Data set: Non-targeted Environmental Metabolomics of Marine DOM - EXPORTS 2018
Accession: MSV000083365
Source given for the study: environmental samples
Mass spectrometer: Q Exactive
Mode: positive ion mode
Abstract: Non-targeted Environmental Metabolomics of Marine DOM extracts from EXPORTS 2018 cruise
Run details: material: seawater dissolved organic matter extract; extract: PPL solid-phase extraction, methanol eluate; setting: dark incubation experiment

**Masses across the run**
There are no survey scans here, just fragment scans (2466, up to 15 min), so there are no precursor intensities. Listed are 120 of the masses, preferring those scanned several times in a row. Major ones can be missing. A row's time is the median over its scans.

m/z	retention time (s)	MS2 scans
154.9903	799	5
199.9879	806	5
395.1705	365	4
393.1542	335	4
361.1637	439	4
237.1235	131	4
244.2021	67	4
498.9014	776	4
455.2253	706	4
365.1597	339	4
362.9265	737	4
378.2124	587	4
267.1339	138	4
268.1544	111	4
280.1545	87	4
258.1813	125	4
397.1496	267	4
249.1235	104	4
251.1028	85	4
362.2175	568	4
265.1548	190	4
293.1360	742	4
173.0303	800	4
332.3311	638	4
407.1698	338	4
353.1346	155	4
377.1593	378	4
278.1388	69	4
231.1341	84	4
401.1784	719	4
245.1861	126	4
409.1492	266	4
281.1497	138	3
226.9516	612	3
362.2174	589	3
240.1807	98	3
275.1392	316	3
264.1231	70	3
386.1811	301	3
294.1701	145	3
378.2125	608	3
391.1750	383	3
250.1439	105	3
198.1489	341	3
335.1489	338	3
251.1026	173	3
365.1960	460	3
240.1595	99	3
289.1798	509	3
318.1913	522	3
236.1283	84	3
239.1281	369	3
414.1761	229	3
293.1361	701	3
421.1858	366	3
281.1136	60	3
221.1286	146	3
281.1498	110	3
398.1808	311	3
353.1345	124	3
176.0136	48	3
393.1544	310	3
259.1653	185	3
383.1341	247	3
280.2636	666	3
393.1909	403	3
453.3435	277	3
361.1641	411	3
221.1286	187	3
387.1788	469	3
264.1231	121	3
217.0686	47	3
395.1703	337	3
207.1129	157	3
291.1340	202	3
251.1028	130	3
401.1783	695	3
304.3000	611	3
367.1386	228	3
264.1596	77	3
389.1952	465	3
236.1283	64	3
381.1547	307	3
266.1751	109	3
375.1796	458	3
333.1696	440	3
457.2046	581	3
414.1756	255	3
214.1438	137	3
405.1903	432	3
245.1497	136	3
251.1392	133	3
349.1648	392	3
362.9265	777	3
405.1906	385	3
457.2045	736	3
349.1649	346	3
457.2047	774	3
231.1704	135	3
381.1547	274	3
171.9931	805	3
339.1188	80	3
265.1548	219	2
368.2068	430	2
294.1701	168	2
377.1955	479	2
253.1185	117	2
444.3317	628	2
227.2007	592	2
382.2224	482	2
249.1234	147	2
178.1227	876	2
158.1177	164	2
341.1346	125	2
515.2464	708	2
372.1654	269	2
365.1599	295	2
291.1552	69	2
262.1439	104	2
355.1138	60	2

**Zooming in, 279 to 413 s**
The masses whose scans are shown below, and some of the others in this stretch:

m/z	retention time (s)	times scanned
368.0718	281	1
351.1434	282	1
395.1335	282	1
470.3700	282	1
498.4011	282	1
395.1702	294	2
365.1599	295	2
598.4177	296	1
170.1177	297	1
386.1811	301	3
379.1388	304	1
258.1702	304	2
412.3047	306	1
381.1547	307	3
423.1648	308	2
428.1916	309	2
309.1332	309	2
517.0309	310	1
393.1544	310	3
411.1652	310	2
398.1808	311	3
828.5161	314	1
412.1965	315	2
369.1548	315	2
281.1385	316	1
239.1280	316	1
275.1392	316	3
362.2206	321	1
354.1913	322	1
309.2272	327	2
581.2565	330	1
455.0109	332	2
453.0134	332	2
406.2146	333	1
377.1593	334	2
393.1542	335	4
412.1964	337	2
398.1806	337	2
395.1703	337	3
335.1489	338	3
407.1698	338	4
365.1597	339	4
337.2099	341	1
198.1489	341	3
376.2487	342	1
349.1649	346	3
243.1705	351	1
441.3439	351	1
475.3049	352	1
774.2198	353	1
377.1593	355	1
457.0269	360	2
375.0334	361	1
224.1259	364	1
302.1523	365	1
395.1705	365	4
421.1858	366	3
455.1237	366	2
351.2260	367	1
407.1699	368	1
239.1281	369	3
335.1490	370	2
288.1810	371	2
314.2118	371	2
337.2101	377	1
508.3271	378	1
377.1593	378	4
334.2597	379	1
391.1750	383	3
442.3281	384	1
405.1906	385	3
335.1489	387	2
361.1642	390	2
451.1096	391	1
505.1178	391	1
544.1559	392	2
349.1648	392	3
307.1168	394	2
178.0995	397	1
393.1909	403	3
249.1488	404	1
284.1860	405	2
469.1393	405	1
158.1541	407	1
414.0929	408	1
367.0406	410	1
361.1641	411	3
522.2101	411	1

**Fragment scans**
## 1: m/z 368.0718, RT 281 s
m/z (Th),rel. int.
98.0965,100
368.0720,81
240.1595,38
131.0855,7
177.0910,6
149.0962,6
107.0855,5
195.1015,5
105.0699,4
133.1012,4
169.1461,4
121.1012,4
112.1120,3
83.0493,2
Fragments with one fitting formula: 149.0962 C10H13O+, 131.0855 C10H11+, 107.0855 C8H11+, 98.0965 C6H12N+. Formula: undetermined. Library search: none.

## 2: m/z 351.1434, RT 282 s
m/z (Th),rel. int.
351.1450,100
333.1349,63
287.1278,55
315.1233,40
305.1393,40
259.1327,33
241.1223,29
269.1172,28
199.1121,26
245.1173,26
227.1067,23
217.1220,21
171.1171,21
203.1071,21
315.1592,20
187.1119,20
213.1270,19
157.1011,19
Likely formula C18H22O7 ([M+H]+, ion C18H23O7+). Confidence 0.89.
Annotated peaks:
- 351.1450 precursor
- 315.1233 C18H19O5+
- 305.1393 C17H21O5+
- 287.1278 C17H19O4+
- 269.1172 C17H17O3+
- 259.1327 C16H19O3+
- 245.1173 C15H17O3+
- 241.1223 C16H17O2+
- 227.1067 C15H15O2+
- 217.1220 C14H17O2+
- 213.1270 C15H17O+
- 203.1071 C13H15O2+
- 199.1121 C14H15O+
- 187.1119 C13H15O+
- 171.1171 C13H15+
- 157.1011 C12H13+

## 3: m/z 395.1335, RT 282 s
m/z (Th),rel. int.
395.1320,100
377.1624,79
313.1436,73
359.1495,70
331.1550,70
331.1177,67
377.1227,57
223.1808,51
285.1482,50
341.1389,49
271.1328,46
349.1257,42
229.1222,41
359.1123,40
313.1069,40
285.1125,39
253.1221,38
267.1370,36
Likely formula C19H22O9 ([M+H]+, ion C19H23O9+). Confidence 0.92.
Annotated peaks:
- 395.1320 precursor
- 377.1227 C19H21O8+
- 359.1123 C19H19O7+
- 331.1177 C18H19O6+
- 313.1069 C18H17O5+
- 285.1125 C17H17O4+
- 271.1328 C17H19O3+
- 253.1221 C17H17O2+
- 229.1222 C15H17O2+

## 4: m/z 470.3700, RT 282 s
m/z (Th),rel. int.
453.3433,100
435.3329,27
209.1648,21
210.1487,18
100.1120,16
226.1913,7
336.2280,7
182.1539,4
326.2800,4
Tentatively O=C1CCCCC(=O)NCCCCCCNC(=O)CCCCC(=O)NCCCCCCN1 (C24H44N4O4, [M+NH4]+). Confidence 0.68. Class: Lactams.
Annotated peaks:
- 453.3433 C24H45N4O4+
- 435.3329 C24H43N4O3+
- 226.1913 C12H24N3O+
- 210.1487 C12H20NO2+
- 209.1648 C12H21N2O+
- 182.1539 C11H20NO+
- 100.1120 C6H14N+
Structure candidates for C24H44N4O4 [M+NH4]+, most likely first:
- O=C1CCCCC(=O)NCCCCCCNC(=O)CCCCC(=O)NCCCCCCN1, p=0.68
- none of these, p=0.32

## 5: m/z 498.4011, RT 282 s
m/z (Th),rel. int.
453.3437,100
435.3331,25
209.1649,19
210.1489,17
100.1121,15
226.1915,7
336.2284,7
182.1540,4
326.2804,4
Ion formula probably C25H56NO8+. The call may need more than this one scan. Confidence 0.57.
Annotated peaks:
- 453.3437 C23H49O8+
- 210.1489 C12H20NO2+
Structure candidates for C25H52O8 [M+NH4]+, most likely first:
- CCCCCCCCCCCOCCOCCOCCOCCOCCOCCOCCO, p=0.35
- none of these, p=0.65

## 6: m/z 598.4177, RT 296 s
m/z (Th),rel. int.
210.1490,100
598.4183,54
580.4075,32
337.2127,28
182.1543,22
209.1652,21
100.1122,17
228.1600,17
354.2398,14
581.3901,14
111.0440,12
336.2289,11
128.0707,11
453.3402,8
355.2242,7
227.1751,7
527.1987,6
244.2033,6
Likely formula C30H55N5O7 ([M+H]+, ion C30H56N5O7+). Confidence 0.86.
Annotated peaks:
- 598.4183 precursor
- 581.3901 C30H53N4O7+
- 580.4075 C30H54N5O6+
- 337.2127 C18H29N2O4+
- 336.2289 C18H30N3O3+
- 228.1600 C12H22NO3+
- 227.1751 C12H23N2O2+
- 210.1490 C12H20NO2+
- 209.1652 C12H21N2O+
- 182.1543 C11H20NO+
- 128.0707 C6H10NO2+
- 111.0440 C6H7O2+
- 100.1122 C6H14N+

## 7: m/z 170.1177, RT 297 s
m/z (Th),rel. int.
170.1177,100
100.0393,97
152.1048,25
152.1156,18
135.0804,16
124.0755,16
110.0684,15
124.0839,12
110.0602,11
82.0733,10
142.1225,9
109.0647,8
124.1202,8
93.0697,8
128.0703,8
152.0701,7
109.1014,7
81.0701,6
Likely formula C9H15NO2 ([M+H]+, ion C9H16NO2+). Confidence 0.84.
Annotated peaks:
- 170.1177 precursor
- 142.1225 C8H16NO+
- 135.0804 C9H11O+
- 128.0703 C6H10NO2+
- 124.0755 C7H10NO+
- 110.0602 C6H8NO+
- 109.1014 C8H13+
- 109.0647 C7H9O+
- 100.0393 C4H6NO2+
- 93.0697 C7H9+
- 81.0701 C6H9+

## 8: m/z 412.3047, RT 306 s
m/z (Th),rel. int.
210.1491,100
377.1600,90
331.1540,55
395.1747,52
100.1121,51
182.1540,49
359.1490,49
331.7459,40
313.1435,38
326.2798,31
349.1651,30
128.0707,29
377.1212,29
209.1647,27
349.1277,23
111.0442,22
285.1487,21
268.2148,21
Fragments with one fitting formula: 128.0707 C6H10NO2+, 111.0442 C6H7O2+, 100.1121 C6H14N+. Formula: undetermined. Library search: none.

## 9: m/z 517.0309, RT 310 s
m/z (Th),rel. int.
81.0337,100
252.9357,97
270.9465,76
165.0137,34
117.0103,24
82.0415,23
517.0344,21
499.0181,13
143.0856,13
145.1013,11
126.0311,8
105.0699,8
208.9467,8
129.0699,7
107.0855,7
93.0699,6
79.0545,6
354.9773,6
Fragments with one fitting formula: 145.1013 C11H13+, 143.0856 C11H11+, 129.0699 C10H9+, 107.0855 C8H11+, 105.0699 C8H9+, 93.0699 C7H9+, 81.0337 C5H5O+, 79.0545 C6H7+. Formula: undetermined. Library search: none.

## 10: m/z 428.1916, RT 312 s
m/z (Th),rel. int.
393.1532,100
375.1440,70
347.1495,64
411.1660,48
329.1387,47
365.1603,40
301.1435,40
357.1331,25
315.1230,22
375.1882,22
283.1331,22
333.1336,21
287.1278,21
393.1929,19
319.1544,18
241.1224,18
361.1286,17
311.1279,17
Ion formula C20H30NO9+; adduct and structure open. Confidence 1.00.
Annotated peaks:
- 411.1660 C20H27O9+
- 375.1882 C17H29NO8+•
- 375.1440 C20H23O7+
- 365.1603 C19H25O7+
- 361.1286 C19H21O7+
- 357.1331 C20H21O6+
- 347.1495 C19H23O6+
- 333.1336 C18H21O6+
- 329.1387 C19H21O5+
- 319.1544 C18H23O5+
- 315.1230 C18H19O5+
- 311.1279 C19H19O4+
- 301.1435 C18H21O4+
- 287.1278 C17H19O4+
- 283.1331 C18H19O3+

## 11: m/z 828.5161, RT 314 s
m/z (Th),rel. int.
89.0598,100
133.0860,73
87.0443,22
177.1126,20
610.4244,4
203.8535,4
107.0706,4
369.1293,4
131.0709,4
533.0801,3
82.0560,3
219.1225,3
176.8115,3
Tentatively OCCOCCOCCOCCOCCOCCOCCOCCOCCOCCOCCOCCOCCOCCOCCOCCOCCOCCO (C36H74O19, [M+NH4]+). Confidence 0.69. Class: Organooxygen compounds.
Annotated peaks:
- 177.1126 C8H17O4+
- 133.0860 C6H13O3+
- 89.0598 C4H9O2+
- 87.0443 C4H7O2+
Structure candidates for C36H74O19 [M+NH4]+, most likely first:
- OCCOCCOCCOCCOCCOCCOCCOCCOCCOCCOCCOCCOCCOCCOCCOCCOCCOCCO, p=0.69
- none of these, p=0.31

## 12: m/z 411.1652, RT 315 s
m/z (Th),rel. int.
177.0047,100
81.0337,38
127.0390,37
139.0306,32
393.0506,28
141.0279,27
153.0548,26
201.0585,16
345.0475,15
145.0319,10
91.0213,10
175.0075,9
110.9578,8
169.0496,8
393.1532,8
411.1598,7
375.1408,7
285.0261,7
Ion formula probably C20H27O9+.

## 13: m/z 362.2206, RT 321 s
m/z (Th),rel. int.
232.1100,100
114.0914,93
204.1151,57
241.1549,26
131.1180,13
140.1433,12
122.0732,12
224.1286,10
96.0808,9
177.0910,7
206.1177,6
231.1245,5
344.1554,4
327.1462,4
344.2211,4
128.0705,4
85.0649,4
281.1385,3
Fragments with one fitting formula: 140.1433 C9H18N+, 131.1180 C6H15N2O+, 114.0914 C6H12NO+, 96.0808 C6H10N+. Formula: undetermined. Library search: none.

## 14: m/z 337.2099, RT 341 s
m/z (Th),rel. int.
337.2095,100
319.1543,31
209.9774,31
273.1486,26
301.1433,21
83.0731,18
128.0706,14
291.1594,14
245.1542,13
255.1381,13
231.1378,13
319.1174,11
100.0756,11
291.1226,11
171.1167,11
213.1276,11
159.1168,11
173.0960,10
Ion formula C16H30N2NaO4+; adduct and structure open. This ion alone may not settle the call.

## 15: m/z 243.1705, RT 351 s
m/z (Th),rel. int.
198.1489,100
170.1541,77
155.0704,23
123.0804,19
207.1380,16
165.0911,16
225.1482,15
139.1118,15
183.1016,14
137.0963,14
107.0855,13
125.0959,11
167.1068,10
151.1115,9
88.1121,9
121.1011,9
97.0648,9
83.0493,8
Likely formula C12H22N2O3 ([M+H]+, ion C12H23N2O3+). Confidence 0.86.
Annotated peaks:
- 198.1489 C11H20NO2+
- 183.1016 C10H15O3+
- 170.1541 C10H20NO+
- 167.1068 C10H15O2+
- 165.0911 C10H13O2+
- 155.0704 C8H11O3+
- 151.1115 C10H15O+
- 139.1118 C9H15O+
- 137.0963 C9H13O+
- 125.0959 C8H13O+
- 121.1011 C9H13+
- 107.0855 C8H11+
- 97.0648 C6H9O+
- 88.1121 C5H14N+
- 83.0493 C5H7O+

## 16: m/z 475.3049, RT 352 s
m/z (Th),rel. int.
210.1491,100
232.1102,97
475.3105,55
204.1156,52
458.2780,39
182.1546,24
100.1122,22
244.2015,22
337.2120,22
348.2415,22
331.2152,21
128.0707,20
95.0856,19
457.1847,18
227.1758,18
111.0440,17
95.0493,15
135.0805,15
Neutral losses: NH3 to 458.2780. Fragments with one fitting formula: 135.0805 C9H11O+, 128.0707 C6H10NO2+, 111.0440 C6H7O2+, 100.1122 C6H14N+, 95.0856 C7H11+, 95.0493 C6H7O+. Formula candidates: C23H44ClN4O4+, score 0.09. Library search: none.

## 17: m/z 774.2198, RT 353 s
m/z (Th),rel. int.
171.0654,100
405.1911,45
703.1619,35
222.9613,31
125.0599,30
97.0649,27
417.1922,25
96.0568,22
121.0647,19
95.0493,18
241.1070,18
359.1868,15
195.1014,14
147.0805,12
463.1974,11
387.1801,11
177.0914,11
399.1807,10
Fragments with one fitting formula: 171.0654 C8H11O4+, 125.0599 C7H9O2+, 121.0647 C8H9O+, 97.0649 C6H9O+, 95.0493 C6H7O+. Formula: undetermined. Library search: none.

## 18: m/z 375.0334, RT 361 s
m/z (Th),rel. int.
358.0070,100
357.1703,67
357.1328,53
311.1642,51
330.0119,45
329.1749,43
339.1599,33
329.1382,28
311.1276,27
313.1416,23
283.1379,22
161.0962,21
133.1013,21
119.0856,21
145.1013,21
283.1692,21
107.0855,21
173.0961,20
Neutral losses: NH3 to 358.0070, CH3NO to 330.0119. Fragments with one fitting formula: 145.1013 C11H13+, 133.1013 C10H13+, 119.0856 C9H11+, 107.0855 C8H11+. Formula: undetermined. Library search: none.

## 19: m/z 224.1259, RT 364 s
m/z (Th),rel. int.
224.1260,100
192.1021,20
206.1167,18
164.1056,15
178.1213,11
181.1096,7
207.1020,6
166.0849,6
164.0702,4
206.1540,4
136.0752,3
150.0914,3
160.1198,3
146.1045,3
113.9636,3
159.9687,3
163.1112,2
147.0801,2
Ion formula C10H19NNaO3+; adduct and structure open. This ion alone may not settle the call.

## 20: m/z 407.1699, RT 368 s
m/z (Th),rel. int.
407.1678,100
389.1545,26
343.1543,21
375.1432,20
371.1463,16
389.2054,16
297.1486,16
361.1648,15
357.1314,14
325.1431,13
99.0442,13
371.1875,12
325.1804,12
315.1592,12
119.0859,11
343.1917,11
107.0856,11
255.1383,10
Ion formula probably C21H27O8+. Confidence 0.89.
Annotated peaks:
- 407.1678 precursor
- 375.1432 C20H23O7+
- 361.1648 C20H25O6+
- 343.1543 C20H23O5+
- 325.1431 C20H21O4+
- 315.1592 C19H23O4+
- 297.1486 C19H21O3+
- 255.1383 C17H19O2+
- 119.0859 C9H11+
- 107.0856 C8H11+
- 99.0442 C5H7O2+

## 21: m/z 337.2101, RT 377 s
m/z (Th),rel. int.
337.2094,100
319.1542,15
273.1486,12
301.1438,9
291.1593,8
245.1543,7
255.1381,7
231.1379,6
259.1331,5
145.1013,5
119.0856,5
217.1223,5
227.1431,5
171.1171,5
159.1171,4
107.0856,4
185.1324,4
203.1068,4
Likely formula C16H30N2O4 ([M+Na]+, ion C16H30N2NaO4+). Confidence 0.92. Class: Carboxylic acids and derivatives. This ion alone may not settle the call.
Annotated peaks:
- 337.2094 precursor
- 245.1543 C16H21O2+
- 231.1379 C15H19O2+
- 217.1223 C14H17O2+
- 203.1068 C13H15O2+
- 185.1324 C14H17+
- 171.1171 C13H15+
- 159.1171 C12H15+
- 145.1013 C11H13+
- 119.0856 C9H11+
- 107.0856 C8H11+

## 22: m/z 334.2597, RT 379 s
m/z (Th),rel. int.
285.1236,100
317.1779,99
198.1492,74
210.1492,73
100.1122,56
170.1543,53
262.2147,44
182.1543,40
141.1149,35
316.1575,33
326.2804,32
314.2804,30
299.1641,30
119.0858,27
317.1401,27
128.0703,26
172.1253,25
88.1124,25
Fragments with one fitting formula: 170.1543 C10H20NO+, 128.0703 C6H10NO2+, 119.0858 C9H11+, 100.1122 C6H14N+, 88.1124 C5H14N+. Formula: undetermined. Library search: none.

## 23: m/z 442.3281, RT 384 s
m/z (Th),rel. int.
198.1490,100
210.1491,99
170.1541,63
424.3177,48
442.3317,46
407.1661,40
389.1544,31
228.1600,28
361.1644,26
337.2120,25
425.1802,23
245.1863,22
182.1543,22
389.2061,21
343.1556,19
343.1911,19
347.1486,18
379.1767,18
Likely formula C23H43N3O5 ([M+H]+, ion C23H44N3O5+). Confidence 0.89.
Annotated peaks:
- 442.3317 precursor
- 424.3177 C23H42N3O4+
- 245.1863 C12H25N2O3+
- 228.1600 C12H22NO3+
- 210.1491 C12H20NO2+
- 198.1490 C11H20NO2+
- 182.1543 C11H20NO+
- 170.1541 C10H20NO+

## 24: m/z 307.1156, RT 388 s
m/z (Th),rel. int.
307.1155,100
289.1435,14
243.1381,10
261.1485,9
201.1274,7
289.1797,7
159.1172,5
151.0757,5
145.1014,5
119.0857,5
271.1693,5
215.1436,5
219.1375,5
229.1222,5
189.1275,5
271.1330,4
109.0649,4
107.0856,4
Ion formula probably C14H20NaO6+. This ion alone may not settle the call. Confidence 0.84.
Annotated peaks:
- 307.1155 precursor
- 189.1275 C13H17O+
- 159.1172 C12H15+
- 151.0757 C9H11O2+
- 145.1014 C11H13+
- 119.0857 C9H11+
- 109.0649 C7H9O+
- 107.0856 C8H11+

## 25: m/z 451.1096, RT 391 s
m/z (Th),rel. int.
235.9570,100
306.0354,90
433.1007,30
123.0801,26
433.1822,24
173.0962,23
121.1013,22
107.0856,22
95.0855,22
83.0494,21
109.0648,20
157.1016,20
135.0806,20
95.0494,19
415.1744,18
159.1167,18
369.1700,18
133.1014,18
Fragments with one fitting formula: 159.1167 C12H15+, 157.1016 C12H13+, 135.0806 C9H11O+, 133.1014 C10H13+, 121.1013 C9H13+, 109.0648 C7H9O+, 107.0856 C8H11+, 95.0855 C7H11+, 95.0494 C6H7O+, 83.0494 C5H7O+. Formula: undetermined. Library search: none.

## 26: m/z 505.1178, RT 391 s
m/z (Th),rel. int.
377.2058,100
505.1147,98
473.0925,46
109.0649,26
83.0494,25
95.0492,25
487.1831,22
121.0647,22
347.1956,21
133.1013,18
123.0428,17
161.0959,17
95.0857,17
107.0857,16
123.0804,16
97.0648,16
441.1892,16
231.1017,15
Neutral losses: CH4O to 473.0925. Fragments with one fitting formula: 161.0959 C11H13O+, 133.1013 C10H13+, 121.0647 C8H9O+, 109.0649 C7H9O+, 107.0857 C8H11+, 97.0648 C6H9O+, 95.0857 C7H11+, 95.0492 C6H7O+, 83.0494 C5H7O+. Formula: undetermined. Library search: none.

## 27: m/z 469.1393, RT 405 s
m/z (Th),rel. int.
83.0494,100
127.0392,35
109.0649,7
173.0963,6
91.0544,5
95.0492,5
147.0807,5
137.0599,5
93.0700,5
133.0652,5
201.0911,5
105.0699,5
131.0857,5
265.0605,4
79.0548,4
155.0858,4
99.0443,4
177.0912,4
Fragments with one fitting formula: 127.0392 C6H7O3+, 109.0649 C7H9O+, 95.0492 C6H7O+, 91.0544 C7H7+, 83.0494 C5H7O+. Formula candidates: C19H25N4O8S+, score 0.09. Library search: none.

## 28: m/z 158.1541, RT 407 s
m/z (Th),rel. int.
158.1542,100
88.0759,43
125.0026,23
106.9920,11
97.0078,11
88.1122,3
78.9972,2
Likely formula C9H19NO ([M+H]+, ion C9H20NO+).

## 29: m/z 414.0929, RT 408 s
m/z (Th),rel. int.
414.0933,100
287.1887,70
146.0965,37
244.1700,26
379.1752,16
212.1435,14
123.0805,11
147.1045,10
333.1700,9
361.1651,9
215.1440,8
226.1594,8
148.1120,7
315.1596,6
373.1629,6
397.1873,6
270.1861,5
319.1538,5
Fragments with one fitting formula: 148.1120 C10H14N+, 146.0965 C10H12N+. Formula: undetermined. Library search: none.

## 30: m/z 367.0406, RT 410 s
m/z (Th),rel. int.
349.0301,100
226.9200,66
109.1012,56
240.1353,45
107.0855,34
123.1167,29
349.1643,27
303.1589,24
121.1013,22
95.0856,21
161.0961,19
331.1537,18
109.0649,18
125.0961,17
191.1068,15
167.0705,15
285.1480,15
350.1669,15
Neutral losses: H2O to 349.0301. Fragments with one fitting formula: 125.0961 C8H13O+, 123.1167 C9H15+, 121.1013 C9H13+, 109.1012 C8H13+, 109.0649 C7H9O+, 107.0855 C8H11+, 95.0856 C7H11+. Formula: undetermined. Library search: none.

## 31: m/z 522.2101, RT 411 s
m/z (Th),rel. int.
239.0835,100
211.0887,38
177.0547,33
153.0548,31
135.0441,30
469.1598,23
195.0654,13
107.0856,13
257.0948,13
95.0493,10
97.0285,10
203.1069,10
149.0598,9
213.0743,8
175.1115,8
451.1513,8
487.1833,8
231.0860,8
Fragments with one fitting formula: 153.0548 C8H9O3+, 107.0856 C8H11+, 97.0285 C5H5O2+, 95.0493 C6H7O+. Formula: undetermined. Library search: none.

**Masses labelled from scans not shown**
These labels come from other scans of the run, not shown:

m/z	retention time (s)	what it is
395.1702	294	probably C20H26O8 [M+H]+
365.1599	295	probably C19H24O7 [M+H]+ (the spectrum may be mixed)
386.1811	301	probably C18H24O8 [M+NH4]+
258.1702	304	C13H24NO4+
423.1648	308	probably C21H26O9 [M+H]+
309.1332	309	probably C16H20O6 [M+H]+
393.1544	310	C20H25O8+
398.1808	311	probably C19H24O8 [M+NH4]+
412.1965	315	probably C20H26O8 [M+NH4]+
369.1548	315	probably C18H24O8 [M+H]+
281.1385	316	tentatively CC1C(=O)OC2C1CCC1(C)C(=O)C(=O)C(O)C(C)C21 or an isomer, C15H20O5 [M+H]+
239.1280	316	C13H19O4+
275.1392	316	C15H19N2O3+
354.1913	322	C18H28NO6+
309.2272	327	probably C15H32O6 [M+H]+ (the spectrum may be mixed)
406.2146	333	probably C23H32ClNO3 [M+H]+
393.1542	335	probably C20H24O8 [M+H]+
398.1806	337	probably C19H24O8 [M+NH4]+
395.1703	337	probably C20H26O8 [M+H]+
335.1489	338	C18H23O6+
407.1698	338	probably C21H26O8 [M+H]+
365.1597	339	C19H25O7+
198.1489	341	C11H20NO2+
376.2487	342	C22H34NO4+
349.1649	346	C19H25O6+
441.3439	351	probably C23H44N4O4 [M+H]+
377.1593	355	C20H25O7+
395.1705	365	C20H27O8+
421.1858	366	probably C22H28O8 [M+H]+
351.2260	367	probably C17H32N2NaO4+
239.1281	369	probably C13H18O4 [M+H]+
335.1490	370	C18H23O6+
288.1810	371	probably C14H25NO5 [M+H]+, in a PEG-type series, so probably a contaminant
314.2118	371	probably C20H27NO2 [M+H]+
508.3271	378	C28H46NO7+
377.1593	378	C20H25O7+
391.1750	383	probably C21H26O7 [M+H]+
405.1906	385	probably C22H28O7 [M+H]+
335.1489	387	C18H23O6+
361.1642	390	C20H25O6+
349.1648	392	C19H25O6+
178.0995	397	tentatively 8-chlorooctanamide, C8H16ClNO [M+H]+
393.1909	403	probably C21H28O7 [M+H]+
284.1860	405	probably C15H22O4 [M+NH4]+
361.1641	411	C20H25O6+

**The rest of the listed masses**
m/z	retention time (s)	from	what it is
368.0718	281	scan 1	unknown
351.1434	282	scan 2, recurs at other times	probably C18H22O7 [M+H]+ (perhaps background, or a peak's tail)
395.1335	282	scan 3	probably C19H22O9 [M+H]+
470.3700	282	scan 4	tentatively O=C1CCCCC(=O)NCCCCCCNC(=O)CCCCC(=O)NCCCCCCN1, C24H44N4O4 [M+NH4]+, usually a lab contaminant
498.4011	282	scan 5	tentatively C25H56NO8+
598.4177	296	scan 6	probably C30H55N5O7 [M+H]+
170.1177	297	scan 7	probably C9H15NO2 [M+H]+
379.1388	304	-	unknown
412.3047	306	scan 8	unknown
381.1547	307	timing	probably [M+H]+ of the molecule that gives 398.1808 (C19H24O8)
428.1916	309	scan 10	C20H30NO9+
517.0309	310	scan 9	unknown
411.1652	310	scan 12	tentatively C20H27O9+
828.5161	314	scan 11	tentatively OCCOCCOCCOCCOCCOCCOCCOCCOCCOCCOCCOCCOCCOCCOCCOCCOCCOCCO, C36H74O19 [M+NH4]+, usually a lab contaminant
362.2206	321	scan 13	unknown
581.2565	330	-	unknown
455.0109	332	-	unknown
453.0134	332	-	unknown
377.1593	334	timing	probably [M+H-H2O]+ of the molecule that gives 395.1703 (C20H26O8)
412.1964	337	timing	probably [M+NH4]+ of the molecule that gives 395.1703 (C20H26O8)
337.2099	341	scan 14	probably C16H30N2NaO4+
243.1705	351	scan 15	probably C12H22N2O3 [M+H]+
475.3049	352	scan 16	unknown
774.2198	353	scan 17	unknown
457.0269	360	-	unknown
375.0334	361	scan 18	unknown
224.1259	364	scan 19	probably C10H19NNaO3+
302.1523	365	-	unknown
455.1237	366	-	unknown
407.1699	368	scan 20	tentatively C21H27O8+
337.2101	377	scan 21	probably C16H30N2O4 [M+Na]+
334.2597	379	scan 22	unknown
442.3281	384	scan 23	probably C23H43N3O5 [M+H]+
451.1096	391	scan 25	unknown
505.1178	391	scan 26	unknown
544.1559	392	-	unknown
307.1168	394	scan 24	tentatively C14H20NaO6+
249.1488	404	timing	probably [M+H-H2O]+ of the molecule that gives 284.1860 (C15H22O4)
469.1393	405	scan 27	unknown
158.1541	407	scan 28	probably C9H19NO [M+H]+
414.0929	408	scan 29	unknown
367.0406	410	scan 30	unknown
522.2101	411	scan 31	unknown

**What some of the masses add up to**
- At 311 s, 2 masses probably come from one molecule, C19H24O8: 398.1808 [M+NH4]+ and 381.1547 [M+H]+.
- At 337 s, 3 masses probably come from one molecule, C20H26O8: 395.1703 [M+H]+, 412.1964 [M+NH4]+ and 377.1593 [M+H-H2O]+.
- At 405 s, 2 masses probably come from one molecule, C15H22O4: 284.1860 [M+NH4]+ and 249.1488 [M+H-H2O]+.